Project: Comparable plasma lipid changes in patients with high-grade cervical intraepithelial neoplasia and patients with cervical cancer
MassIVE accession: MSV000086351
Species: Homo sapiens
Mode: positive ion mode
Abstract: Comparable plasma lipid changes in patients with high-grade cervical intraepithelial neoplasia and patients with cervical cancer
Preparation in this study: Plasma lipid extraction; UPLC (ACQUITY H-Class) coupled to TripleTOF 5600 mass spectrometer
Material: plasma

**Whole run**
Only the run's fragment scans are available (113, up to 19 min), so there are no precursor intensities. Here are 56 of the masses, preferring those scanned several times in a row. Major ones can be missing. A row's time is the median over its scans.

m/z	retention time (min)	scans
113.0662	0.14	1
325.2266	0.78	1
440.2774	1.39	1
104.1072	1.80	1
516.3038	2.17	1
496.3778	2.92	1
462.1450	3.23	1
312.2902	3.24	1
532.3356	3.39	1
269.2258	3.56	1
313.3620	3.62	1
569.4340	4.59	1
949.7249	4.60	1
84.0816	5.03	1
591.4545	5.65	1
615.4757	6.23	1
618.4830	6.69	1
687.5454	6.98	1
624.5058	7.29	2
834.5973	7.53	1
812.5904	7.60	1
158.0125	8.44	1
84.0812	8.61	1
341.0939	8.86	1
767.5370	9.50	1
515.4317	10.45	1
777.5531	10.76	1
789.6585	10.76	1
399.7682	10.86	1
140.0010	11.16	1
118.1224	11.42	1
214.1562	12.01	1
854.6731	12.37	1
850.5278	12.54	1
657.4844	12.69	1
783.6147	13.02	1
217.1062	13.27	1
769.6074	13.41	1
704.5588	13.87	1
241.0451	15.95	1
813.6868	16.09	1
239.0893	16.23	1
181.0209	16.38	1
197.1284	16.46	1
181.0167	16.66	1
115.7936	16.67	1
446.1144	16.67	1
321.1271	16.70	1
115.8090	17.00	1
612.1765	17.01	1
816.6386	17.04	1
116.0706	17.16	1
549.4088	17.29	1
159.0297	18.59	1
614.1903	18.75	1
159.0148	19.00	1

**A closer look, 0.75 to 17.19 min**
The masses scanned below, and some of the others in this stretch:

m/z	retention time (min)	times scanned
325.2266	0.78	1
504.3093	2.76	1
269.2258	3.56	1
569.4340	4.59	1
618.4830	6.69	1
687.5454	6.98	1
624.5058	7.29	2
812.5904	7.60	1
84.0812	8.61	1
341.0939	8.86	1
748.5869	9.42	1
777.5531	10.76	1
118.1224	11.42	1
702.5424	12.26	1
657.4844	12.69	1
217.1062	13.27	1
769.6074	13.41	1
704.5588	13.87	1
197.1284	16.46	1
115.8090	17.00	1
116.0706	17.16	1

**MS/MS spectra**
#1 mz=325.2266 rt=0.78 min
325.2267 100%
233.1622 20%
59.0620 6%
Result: Ion formula probably C21H29N2O+.

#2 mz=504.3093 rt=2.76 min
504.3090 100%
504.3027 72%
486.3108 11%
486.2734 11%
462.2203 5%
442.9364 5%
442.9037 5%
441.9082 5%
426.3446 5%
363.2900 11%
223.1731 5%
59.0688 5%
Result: Neutral losses: C2H8NO4P to 363.2900. Ion formula probably C25H47NO7P+.

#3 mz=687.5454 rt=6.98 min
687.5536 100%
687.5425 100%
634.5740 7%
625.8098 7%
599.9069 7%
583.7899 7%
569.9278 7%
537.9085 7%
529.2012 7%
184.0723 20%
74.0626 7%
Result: Likely formula C38H75N2O6P ([M+H]+, ion C38H76N2O6P+).

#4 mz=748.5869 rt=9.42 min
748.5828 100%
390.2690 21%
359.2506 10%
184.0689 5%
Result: Likely formula C41H82NO8P ([M+H]+, ion C41H83NO8P+). Likely class: Glycerophospholipids.

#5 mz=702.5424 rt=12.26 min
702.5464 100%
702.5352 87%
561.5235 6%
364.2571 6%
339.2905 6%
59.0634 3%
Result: Neutral losses: C2H8NO4P to 561.5235. Likely formula C39H76NO7P ([M+H]+, ion C39H77NO7P+).

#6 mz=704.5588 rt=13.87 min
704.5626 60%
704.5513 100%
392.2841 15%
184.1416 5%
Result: Ion formula probably C39H79NO7P+.

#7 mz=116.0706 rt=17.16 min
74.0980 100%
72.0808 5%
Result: Ion formula probably C5H10NO2+.

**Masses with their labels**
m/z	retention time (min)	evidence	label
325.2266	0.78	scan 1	tentatively C21H29N2O+
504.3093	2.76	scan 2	tentatively C25H47NO7P+
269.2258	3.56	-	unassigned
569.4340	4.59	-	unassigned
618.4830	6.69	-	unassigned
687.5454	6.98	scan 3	probably C38H75N2O6P [M+H]+
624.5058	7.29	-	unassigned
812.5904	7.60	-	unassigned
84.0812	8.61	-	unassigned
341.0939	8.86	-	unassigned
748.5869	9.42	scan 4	probably C41H82NO8P [M+H]+
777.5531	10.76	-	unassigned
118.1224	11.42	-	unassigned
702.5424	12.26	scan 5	probably C39H76NO7P [M+H]+
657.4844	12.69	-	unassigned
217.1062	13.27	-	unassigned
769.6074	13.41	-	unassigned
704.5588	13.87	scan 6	tentatively C39H79NO7P+
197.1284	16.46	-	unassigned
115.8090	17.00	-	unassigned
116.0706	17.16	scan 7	tentatively C5H10NO2+